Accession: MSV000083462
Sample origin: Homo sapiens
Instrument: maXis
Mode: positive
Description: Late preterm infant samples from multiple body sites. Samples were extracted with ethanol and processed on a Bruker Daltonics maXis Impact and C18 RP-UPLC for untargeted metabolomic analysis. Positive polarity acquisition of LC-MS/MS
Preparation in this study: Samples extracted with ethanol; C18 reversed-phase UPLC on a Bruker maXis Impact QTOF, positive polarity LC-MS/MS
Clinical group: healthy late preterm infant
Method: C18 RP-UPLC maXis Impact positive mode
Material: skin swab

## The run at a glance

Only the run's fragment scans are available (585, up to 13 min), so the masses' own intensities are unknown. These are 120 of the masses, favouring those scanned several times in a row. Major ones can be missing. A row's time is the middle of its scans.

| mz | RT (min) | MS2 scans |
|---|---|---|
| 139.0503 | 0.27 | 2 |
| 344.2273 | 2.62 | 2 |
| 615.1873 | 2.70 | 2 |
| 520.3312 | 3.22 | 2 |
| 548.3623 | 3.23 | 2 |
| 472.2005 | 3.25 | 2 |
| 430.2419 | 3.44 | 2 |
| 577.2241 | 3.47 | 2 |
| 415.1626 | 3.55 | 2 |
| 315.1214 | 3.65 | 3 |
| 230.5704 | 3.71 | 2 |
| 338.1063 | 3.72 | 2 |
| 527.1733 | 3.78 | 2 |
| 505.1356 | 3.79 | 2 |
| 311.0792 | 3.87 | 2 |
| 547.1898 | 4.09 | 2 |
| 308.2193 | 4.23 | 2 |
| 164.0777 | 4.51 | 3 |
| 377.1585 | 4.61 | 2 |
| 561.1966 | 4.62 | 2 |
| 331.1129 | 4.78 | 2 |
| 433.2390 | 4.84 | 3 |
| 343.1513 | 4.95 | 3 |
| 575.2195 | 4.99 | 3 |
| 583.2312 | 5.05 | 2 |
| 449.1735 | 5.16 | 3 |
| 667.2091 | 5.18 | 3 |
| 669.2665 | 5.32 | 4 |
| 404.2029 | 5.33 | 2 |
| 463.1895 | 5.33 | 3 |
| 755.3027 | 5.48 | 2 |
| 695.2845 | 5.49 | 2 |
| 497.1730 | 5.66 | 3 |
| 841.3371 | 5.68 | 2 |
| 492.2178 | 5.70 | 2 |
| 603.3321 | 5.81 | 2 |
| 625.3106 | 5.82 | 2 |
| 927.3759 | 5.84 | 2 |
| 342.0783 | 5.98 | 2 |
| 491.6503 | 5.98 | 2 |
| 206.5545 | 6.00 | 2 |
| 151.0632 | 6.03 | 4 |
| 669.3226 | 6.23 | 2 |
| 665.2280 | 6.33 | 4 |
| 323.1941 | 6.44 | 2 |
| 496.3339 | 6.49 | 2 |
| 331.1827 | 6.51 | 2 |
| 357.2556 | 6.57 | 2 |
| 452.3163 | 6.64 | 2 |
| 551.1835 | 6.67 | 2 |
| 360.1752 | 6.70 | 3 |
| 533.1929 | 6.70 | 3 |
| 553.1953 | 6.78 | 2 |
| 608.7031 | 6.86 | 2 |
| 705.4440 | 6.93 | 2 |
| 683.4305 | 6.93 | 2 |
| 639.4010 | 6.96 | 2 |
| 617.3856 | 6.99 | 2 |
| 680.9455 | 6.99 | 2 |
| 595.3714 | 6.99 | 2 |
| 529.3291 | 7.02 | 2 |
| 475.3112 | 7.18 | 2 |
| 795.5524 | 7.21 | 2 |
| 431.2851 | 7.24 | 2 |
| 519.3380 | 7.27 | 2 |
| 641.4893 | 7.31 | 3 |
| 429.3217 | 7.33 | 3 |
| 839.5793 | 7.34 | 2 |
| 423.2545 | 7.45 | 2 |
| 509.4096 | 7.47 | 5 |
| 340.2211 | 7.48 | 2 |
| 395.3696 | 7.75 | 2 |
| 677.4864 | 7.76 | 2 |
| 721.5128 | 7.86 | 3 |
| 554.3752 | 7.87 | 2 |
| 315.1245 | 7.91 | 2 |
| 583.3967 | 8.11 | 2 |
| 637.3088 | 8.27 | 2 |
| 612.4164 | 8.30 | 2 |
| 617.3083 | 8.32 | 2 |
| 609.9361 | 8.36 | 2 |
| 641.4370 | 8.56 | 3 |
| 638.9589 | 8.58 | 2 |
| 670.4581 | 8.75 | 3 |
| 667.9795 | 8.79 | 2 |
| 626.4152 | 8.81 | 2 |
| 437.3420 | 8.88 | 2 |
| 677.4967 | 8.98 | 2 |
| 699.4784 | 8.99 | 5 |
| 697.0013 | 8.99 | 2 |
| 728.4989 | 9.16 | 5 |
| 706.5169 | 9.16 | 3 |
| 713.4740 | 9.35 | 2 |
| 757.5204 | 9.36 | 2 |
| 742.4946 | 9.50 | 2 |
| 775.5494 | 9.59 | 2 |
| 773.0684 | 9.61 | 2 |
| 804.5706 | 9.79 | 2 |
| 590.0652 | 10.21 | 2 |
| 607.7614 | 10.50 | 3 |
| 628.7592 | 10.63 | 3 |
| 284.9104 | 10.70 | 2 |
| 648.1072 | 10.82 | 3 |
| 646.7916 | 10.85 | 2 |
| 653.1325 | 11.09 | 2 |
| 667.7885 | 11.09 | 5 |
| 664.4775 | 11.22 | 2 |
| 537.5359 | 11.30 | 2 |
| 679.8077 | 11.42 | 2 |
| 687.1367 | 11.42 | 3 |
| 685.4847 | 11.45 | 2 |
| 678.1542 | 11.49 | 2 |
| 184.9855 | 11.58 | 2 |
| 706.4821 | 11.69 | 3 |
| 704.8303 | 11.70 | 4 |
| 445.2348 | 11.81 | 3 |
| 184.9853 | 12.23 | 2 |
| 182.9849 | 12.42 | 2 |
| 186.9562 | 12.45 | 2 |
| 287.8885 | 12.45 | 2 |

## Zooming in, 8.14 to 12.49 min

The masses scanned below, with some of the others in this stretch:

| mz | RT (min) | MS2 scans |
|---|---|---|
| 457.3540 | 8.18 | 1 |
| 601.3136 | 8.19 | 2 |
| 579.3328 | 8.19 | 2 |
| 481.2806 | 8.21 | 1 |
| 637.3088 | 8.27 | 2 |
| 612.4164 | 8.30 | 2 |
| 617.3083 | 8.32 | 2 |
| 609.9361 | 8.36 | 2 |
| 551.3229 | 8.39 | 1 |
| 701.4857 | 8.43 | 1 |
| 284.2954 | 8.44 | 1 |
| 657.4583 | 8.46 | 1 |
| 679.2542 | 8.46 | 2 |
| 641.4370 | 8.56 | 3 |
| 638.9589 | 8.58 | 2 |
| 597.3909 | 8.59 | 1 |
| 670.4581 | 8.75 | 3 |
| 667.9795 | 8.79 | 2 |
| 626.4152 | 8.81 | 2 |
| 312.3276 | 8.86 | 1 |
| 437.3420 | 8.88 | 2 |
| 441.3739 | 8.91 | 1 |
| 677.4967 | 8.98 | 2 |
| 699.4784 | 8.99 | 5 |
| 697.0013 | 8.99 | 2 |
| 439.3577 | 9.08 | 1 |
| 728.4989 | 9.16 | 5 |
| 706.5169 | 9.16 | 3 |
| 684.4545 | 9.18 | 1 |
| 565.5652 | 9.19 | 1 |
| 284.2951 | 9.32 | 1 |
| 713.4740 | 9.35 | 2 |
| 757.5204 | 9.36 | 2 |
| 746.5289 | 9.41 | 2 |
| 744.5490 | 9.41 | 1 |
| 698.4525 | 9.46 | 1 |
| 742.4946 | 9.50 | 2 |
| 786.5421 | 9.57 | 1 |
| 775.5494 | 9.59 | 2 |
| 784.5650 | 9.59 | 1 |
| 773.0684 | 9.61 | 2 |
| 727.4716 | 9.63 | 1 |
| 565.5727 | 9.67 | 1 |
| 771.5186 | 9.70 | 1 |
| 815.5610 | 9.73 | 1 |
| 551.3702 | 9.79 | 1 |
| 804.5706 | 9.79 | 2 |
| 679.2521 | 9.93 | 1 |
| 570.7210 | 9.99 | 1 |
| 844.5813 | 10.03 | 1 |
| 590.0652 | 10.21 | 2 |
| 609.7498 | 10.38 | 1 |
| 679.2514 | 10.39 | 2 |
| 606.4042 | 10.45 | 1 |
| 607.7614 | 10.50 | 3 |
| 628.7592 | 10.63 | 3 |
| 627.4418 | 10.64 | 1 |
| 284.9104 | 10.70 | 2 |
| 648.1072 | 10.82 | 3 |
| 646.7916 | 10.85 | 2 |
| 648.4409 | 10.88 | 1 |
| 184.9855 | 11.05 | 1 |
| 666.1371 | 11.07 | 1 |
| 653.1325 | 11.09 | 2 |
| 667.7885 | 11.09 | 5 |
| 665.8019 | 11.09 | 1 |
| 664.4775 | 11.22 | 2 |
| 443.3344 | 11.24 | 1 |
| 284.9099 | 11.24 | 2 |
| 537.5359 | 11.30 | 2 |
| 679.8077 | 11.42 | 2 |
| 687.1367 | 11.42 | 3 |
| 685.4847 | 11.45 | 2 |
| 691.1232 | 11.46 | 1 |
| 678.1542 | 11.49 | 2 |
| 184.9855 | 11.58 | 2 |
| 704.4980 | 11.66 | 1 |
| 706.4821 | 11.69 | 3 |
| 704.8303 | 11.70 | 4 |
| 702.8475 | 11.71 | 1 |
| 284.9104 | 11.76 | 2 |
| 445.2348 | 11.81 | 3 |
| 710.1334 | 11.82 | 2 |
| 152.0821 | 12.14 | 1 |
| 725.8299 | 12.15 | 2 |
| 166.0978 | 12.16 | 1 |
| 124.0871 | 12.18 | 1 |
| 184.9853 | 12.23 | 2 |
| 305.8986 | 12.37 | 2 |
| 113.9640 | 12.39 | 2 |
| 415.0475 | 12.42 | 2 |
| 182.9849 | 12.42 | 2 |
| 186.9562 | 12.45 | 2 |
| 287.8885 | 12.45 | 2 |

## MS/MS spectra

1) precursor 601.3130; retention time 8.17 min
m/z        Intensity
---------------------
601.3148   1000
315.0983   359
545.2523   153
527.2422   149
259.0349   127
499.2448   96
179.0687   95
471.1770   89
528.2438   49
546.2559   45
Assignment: Ion C28H51NaO10P+, likely [M+Na]+ of C28H51O10P; structure open. A better scan would help confirm this. Confidence 0.77.
Annotated peaks: 471.1770 = C20H33NaO9P+; 527.2422 = C24H41NaO9P+ (C4H10O lost); 545.2523 = C24H43NaO10P+ (C4H8 lost); 601.3148 = C28H51NaO10P+ precursor

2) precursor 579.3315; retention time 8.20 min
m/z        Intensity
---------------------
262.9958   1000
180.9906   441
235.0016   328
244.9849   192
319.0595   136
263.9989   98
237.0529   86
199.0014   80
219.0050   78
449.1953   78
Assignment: Elutes with scan 1, and together they fit one molecule, C28H51O10P, as [M+Na]+ there and [M+H]+ here. That would make the ion C28H52O10P+.
Annotated peaks: 180.9906 = C4H6O6P+; 219.0050 = C7H8O6P+; 244.9849 = C8H6O7P+; 449.1953 = C20H34O9P+
Candidates for C28H51O10P [M+H]+, with the chance of each: CCCCOC(=O)CC(C(=O)OCCCC)P(=O)(OCCCC)C(CC(=O)OCCCC)C(=O)OCCCC (in silico): 13%; none of these: 87%

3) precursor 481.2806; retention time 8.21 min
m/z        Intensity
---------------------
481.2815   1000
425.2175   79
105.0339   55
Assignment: Tentative composition C32H37N2O2+. A better scan would help confirm this.

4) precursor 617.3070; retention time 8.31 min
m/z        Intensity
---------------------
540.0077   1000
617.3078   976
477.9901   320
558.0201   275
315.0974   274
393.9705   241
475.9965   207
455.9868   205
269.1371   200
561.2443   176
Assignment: Tentative composition C28H51NaO11P+. Much of the strong signal is not assigned to this ion.

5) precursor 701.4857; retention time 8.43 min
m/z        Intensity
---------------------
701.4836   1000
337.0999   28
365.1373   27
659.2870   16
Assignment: Tentative composition C36H70NaO11+. A better scan would help confirm this.

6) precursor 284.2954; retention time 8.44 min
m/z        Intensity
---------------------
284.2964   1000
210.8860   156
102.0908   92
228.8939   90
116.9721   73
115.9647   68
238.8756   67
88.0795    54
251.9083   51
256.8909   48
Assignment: Reads as inorganic or metal-containing ion. Confidence 0.80.

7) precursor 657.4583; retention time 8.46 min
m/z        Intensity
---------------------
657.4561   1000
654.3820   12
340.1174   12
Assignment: Ion formula C34H66NaO10+; adduct and structure open. A better scan would help confirm this.

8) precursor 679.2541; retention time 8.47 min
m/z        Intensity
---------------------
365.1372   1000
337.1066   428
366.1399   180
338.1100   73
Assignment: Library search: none. Tentative formulas, best first: C40H39O10+, score 0.12.

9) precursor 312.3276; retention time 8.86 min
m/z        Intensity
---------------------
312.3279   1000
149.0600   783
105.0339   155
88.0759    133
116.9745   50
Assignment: Ion formula C20H42NO+; adduct and structure open. A better scan would help confirm this.

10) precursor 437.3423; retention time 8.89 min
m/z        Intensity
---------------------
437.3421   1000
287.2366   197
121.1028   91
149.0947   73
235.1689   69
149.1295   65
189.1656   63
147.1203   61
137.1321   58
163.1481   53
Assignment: Ion C30H45O2+, likely [M+H]+ of C30H44O2; structure open. A better scan would help confirm this. Confidence 0.77.
Annotated peaks: 121.1028 = C9H13+; 137.1321 = C10H17+; 149.0947 = C10H13O+; 163.1481 = C12H19+; 189.1656 = C14H21+; 235.1689 = C15H23O2+; 287.2366 = C20H31O+; 437.3421 = C30H45O2+ precursor
Candidates for C30H44O2 [M+H]+, with the chance of each: CC1CCC2(C)CCC3(C)C(=CC(=O)C4C5(C)C=CC(=O)C(C)(C)C5CCC43C)C2C1C (in silico): 9%; CC1(C)CCC2(C)CCC3(C)C(=CC(=O)C4C5(C)C=CC(=O)C(C)(C)C5CCC43C)C2C1 (in silico): 9%; none of these: 82%

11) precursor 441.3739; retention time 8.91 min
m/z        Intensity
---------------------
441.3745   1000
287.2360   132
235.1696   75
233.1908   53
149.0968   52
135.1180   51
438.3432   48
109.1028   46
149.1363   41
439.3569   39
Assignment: Tentative composition C30H49O2+. A better scan would help confirm this. Confidence 0.86.
Annotated peaks: 109.1028 = C8H13+; 135.1180 = C10H15+; 149.0968 = C10H13O+; 233.1908 = C16H25O+; 235.1696 = C15H23O2+; 287.2360 = C20H31O+; 441.3745 = C30H49O2+ precursor
Candidates for C30H48O2 [M+H]+, with the chance of each: 11-oxo-alpha-amyrin, CC1CCC2(C)CCC3(C)C(=CC(=O)C4C5(C)CCC(O)C(C)(C)C5CCC43C)C2C1C: 12%; 11-oxo-beta-amyrin, CC1(C)CCC2(C)CCC3(C)C(=CC(=O)C4C5(C)CCC(O)C(C)(C)C5CCC43C)C2C1: 10%; none of these: 78%

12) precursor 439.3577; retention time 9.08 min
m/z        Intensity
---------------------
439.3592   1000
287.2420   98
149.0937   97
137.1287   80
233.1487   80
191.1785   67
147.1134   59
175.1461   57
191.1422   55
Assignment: Ion formula C30H47O2+; adduct and structure open. A better scan would help confirm this.

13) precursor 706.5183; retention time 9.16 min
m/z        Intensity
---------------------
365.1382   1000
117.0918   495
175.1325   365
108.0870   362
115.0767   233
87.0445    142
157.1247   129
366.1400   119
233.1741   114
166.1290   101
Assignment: Tentative composition C41H73NO6P+. Another ion of the same compound would help confirm this.

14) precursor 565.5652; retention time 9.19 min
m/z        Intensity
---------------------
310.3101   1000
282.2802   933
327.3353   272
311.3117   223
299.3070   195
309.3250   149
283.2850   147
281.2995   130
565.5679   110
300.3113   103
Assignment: Likely N-[2-(hexadecanoylamino)ethyl]octadecanamide, CCCCCCCCCCCCCCCCCC(=O)NCCNC(=O)CCCCCCCCCCCCCCC or a close isomer (C36H72N2O2, [M+H]+). Confidence 0.73. Class: Fatty Acyls.
Annotated peaks: 282.2802 = C18H36NO+; 299.3070 = C18H39N2O+; 309.3250 = C20H41N2+; 310.3101 = C20H40NO+; 327.3353 = C20H43N2O+; 565.5679 = C36H73N2O2+ precursor

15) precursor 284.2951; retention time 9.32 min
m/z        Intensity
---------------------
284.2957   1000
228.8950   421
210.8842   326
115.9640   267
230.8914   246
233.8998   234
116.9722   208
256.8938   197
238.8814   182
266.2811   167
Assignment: Reads as inorganic or metal-containing ion. Confidence 0.80.

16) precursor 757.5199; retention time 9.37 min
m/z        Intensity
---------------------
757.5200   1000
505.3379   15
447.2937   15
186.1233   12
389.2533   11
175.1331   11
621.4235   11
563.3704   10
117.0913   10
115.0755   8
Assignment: Tentative composition C42H75N2NaO6P+. Another ion of the same compound would help confirm this. Confidence 0.78.
Annotated peaks: 115.0755 = C6H11O2+; 117.0913 = C6H13O2+; 175.1331 = C9H19O3+; 757.5200 = C42H75N2NaO6P+ precursor

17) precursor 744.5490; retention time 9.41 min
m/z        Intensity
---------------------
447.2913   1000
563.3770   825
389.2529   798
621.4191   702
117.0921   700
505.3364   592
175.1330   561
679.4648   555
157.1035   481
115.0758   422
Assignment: Tentative composition C41H79NO8P+. A better scan would help confirm this. Confidence 0.59.
Annotated peaks: 115.0758 = C6H11O2+; 117.0921 = C6H13O2+; 175.1330 = C9H19O3+; 563.3770 = C29H56O8P+

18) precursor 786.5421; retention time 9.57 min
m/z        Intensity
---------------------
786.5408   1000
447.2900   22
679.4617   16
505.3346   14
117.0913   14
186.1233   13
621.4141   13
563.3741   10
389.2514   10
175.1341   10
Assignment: Likely the lipid PC O-36:6 (C44H78NO7P, [M+Na]+). Another ion of the same compound would help confirm this. Confidence 0.73.
Annotated peaks: 117.0913 = C6H13O2+; 175.1341 = C9H19O3+; 786.5408 = C44H78NNaO7P+ precursor

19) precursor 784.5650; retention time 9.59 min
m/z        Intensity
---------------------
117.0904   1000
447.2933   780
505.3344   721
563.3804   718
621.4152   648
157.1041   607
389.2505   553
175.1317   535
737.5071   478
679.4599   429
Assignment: Tentatively arachidonoyl monothiophosphatidylcholine, CCCCCC=CCC=CCC=CCC=CCCCC(=O)SC(COCCCCCCCCCCCCCCCC)COP(=O)(O)OCC[N+](C)(C)C or a related isomer (C44H83NO6PS, [M]+). A better scan would help confirm this. Confidence 0.51.
Annotated peaks: 117.0904 = C6H13O2+; 157.1041 = C9H17S+; 175.1317 = C9H19O3+; 447.2933 = C27H43O3S+

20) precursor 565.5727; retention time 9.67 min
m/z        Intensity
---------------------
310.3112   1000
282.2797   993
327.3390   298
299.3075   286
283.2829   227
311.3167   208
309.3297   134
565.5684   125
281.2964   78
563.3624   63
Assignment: Tentatively N-[2-(hexadecanoylamino)ethyl]octadecanamide, CCCCCCCCCCCCCCCCCC(=O)NCCNC(=O)CCCCCCCCCCCCCCC or a related isomer (C36H72N2O2, [M+H]+). A better scan would help confirm this. Confidence 0.67.
Annotated peaks: 281.2964 = C18H37N2+; 282.2797 = C18H36NO+; 299.3075 = C18H39N2O+; 309.3297 = C20H41N2+; 310.3112 = C20H40NO+; 327.3390 = C20H43N2O+; 565.5684 = C36H73N2O2+ precursor

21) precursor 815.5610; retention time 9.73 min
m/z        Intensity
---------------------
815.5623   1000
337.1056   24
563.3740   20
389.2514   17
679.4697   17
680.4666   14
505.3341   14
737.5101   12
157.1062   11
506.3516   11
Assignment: Tentative composition C46H81NaO8P+. Another ion of the same compound would help confirm this. Confidence 0.71.
Annotated peaks: 737.5101 = C40H75NaO8P+ (C6H6 lost); 815.5623 = C46H81NaO8P+ precursor

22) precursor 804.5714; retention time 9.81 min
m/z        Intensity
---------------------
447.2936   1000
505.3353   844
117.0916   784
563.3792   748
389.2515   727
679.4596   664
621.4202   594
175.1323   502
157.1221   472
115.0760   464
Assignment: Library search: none. No confident formula.

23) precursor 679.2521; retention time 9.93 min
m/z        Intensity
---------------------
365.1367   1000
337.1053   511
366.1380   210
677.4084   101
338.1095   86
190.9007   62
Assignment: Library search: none. Tentative formulas, best first: C40H39O10+, score 0.21.

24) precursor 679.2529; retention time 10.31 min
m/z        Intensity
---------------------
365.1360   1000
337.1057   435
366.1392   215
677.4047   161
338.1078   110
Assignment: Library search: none. Tentative formulas, best first: C40H39O10+, score 0.13.

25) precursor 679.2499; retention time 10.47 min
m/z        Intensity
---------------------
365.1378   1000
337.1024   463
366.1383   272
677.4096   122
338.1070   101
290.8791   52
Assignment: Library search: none. Tentative formulas, best first: C29H43O18+, score 0.13; C40H39O10+, score 0.10.

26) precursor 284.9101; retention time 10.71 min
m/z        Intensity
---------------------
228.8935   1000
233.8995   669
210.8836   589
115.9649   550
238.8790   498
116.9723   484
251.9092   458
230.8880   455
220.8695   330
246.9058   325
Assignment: Reads as inorganic or metal-containing ion. Confidence 0.80.

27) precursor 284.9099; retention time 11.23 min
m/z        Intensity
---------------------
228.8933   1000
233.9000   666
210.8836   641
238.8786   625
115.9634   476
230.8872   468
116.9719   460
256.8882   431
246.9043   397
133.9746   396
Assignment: Reads as inorganic or metal-containing ion. Confidence 0.80.

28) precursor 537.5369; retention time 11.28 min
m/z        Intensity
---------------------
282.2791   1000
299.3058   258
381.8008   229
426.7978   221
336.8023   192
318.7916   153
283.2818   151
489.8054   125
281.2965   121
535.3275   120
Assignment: Tentatively N-[2-(hexadecanoylamino)ethyl]hexadecanamide, CCCCCCCCCCCCCCCC(=O)NCCNC(=O)CCCCCCCCCCCCCCC or a related isomer (C34H68N2O2, [M+H]+). Confidence 0.64. Class: Fatty Acyls.
Annotated peaks: 281.2965 = C18H37N2+; 282.2791 = C18H36NO+; 299.3058 = C18H39N2O+

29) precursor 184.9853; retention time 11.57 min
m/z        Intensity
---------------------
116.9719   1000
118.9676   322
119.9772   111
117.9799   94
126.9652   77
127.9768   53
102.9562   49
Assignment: Reads as inorganic or metal-containing ion. Confidence 0.80.

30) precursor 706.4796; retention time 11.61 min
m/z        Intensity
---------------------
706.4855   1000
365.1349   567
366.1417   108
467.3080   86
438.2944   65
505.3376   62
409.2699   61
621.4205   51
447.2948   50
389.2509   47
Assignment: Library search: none. Tentative formulas, best first: C40H69NO7P+, score 0.17.

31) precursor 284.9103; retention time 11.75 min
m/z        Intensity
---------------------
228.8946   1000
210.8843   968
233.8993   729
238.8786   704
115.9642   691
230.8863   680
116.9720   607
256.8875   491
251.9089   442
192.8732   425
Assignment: Reads as inorganic or metal-containing ion. Confidence 0.80.

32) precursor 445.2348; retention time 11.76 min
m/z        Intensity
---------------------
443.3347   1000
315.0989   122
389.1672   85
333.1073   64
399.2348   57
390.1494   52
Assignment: Tentative composition C20H39NaO7P+. Much of the strong signal is not assigned to this ion.

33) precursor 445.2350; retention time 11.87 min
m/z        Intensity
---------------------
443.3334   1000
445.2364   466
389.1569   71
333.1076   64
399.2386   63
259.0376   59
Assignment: Tentative composition C20H39NaO7P+. A better scan would help confirm this. Much of the strong signal is not assigned to this ion.

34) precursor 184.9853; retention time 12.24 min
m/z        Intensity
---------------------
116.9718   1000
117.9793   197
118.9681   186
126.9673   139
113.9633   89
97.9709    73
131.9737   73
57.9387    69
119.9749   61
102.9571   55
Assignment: Reads as inorganic or metal-containing ion. Confidence 0.80.

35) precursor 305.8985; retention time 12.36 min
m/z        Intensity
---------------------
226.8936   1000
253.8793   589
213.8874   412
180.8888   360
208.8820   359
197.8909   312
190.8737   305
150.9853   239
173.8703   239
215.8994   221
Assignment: Reads as inorganic or metal-containing ion. Confidence 0.80.

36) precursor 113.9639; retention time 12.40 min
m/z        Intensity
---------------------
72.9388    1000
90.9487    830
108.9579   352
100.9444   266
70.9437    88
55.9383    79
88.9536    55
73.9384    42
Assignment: Reads as inorganic or metal-containing ion. Confidence 0.80.

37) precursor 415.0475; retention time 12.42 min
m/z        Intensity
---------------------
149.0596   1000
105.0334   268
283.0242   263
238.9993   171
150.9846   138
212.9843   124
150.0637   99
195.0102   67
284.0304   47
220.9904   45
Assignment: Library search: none. Tentative formulas, best first: C15H15N2O10S+, score 0.12.

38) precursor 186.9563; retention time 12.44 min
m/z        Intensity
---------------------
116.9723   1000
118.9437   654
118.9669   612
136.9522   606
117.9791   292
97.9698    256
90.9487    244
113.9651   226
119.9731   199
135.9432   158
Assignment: Reads as inorganic or metal-containing ion. Confidence 0.80.

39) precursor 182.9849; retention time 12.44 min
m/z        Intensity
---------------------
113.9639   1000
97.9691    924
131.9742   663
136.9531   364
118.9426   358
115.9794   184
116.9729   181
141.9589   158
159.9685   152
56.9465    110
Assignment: Reads as inorganic or metal-containing ion. Confidence 0.80.

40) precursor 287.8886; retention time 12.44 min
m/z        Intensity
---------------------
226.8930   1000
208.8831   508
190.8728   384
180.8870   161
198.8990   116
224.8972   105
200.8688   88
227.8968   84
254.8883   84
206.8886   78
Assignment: Reads as inorganic or metal-containing ion. Confidence 0.80.

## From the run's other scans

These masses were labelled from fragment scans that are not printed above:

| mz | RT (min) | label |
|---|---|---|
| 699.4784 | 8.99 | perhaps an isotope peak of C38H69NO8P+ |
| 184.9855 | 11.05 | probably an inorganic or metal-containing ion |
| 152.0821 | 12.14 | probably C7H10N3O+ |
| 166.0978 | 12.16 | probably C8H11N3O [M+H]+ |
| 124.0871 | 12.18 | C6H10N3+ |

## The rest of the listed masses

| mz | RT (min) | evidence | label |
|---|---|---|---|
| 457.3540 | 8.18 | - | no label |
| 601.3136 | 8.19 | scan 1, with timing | probably [M+Na]+ of the molecule that gives 579.3328 (C28H51O10P) |
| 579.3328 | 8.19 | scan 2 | probably C28H51O10P [M+H]+ |
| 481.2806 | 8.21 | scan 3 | tentatively C32H37N2O2+ |
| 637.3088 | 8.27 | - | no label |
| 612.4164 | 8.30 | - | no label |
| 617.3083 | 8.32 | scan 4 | tentatively C28H51NaO11P+ (the spectrum may be mixed) |
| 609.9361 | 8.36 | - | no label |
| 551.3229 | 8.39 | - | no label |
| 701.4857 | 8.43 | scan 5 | tentatively C36H70NaO11+ |
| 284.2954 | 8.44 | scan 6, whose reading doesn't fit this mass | no label |
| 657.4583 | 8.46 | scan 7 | probably C34H66NaO10+ |
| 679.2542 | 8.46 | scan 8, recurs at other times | no label (perhaps background, or a peak's tail) |
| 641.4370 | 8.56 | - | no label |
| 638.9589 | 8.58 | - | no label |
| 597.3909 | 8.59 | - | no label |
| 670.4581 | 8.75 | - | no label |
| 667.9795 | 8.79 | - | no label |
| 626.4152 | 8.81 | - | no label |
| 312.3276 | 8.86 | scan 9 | probably C20H42NO+ |
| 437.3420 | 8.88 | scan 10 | probably C30H44O2 [M+H]+ |
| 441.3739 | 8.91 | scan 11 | tentatively C30H49O2+ |
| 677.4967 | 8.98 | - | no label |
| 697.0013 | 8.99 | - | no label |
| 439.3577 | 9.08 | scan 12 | probably C30H47O2+ |
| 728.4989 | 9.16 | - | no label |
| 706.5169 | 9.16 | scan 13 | tentatively C41H73NO6P+ |
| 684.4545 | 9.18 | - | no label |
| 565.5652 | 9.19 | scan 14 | likely N-[2-(hexadecanoylamino)ethyl]octadecanamide or an isomer, C36H72N2O2 [M+H]+, usually a lab contaminant |
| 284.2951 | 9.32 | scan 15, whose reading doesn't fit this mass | no label |
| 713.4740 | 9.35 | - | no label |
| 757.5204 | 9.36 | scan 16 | tentatively C42H75N2NaO6P+ |
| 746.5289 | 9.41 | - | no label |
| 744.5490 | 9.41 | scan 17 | tentatively C41H79NO8P+ |
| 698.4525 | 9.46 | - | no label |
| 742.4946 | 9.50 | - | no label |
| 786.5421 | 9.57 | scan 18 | likely PC O-36:6, C44H78NO7P [M+Na]+ |
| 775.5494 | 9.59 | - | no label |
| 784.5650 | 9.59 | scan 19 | tentatively arachidonoyl monothiophosphatidylcholine or an isomer, C44H83NO6PS [M]+ |
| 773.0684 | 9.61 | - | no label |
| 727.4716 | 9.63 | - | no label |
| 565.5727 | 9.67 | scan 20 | tentatively N-[2-(hexadecanoylamino)ethyl]octadecanamide or an isomer, C36H72N2O2 [M+H]+, usually a lab contaminant |
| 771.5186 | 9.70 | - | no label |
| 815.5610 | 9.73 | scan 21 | tentatively C46H81NaO8P+ |
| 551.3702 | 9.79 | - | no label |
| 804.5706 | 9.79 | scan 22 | no label |
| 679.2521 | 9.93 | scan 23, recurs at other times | no label (perhaps background, or a peak's tail) |
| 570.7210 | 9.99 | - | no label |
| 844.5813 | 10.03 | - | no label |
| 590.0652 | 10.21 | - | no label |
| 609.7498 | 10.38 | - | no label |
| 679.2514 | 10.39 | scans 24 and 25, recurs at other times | no label (perhaps background, or a peak's tail) |
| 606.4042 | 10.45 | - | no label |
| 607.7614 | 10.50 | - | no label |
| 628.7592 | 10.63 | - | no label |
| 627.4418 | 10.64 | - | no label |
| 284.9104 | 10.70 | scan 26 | probably an inorganic or metal-containing ion |
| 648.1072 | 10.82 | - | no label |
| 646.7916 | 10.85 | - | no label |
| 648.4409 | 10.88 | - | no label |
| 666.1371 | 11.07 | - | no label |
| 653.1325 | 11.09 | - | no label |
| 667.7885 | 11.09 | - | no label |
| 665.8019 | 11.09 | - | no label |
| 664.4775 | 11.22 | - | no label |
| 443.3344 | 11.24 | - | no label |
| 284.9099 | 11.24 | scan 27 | probably an inorganic or metal-containing ion |
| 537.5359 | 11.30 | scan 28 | tentatively N-[2-(hexadecanoylamino)ethyl]hexadecanamide or an isomer, C34H68N2O2 [M+H]+, usually a lab contaminant |
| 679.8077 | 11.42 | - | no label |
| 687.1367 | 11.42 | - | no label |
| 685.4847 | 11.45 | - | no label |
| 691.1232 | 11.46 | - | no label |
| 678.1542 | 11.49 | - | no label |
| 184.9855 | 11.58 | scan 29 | probably an inorganic or metal-containing ion |
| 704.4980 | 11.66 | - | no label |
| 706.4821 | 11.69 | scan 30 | no label |
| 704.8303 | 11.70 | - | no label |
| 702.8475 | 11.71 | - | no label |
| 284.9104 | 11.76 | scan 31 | probably an inorganic or metal-containing ion |
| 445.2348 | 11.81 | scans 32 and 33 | tentatively C20H39NaO7P+ (the spectrum may be mixed) |
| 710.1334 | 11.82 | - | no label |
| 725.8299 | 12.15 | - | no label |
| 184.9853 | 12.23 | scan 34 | probably an inorganic or metal-containing ion |
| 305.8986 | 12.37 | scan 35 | probably an inorganic or metal-containing ion |
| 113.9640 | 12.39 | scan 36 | probably an inorganic or metal-containing ion |
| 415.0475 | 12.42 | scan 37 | no label |
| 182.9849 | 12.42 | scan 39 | probably an inorganic or metal-containing ion |
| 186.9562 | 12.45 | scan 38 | probably an inorganic or metal-containing ion |
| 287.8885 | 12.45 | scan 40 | probably an inorganic or metal-containing ion |

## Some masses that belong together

- At 8.19 min, 2 masses probably come from one molecule, C28H51O10P: 579.3328 [M+H]+ and 601.3136 [M+Na]+.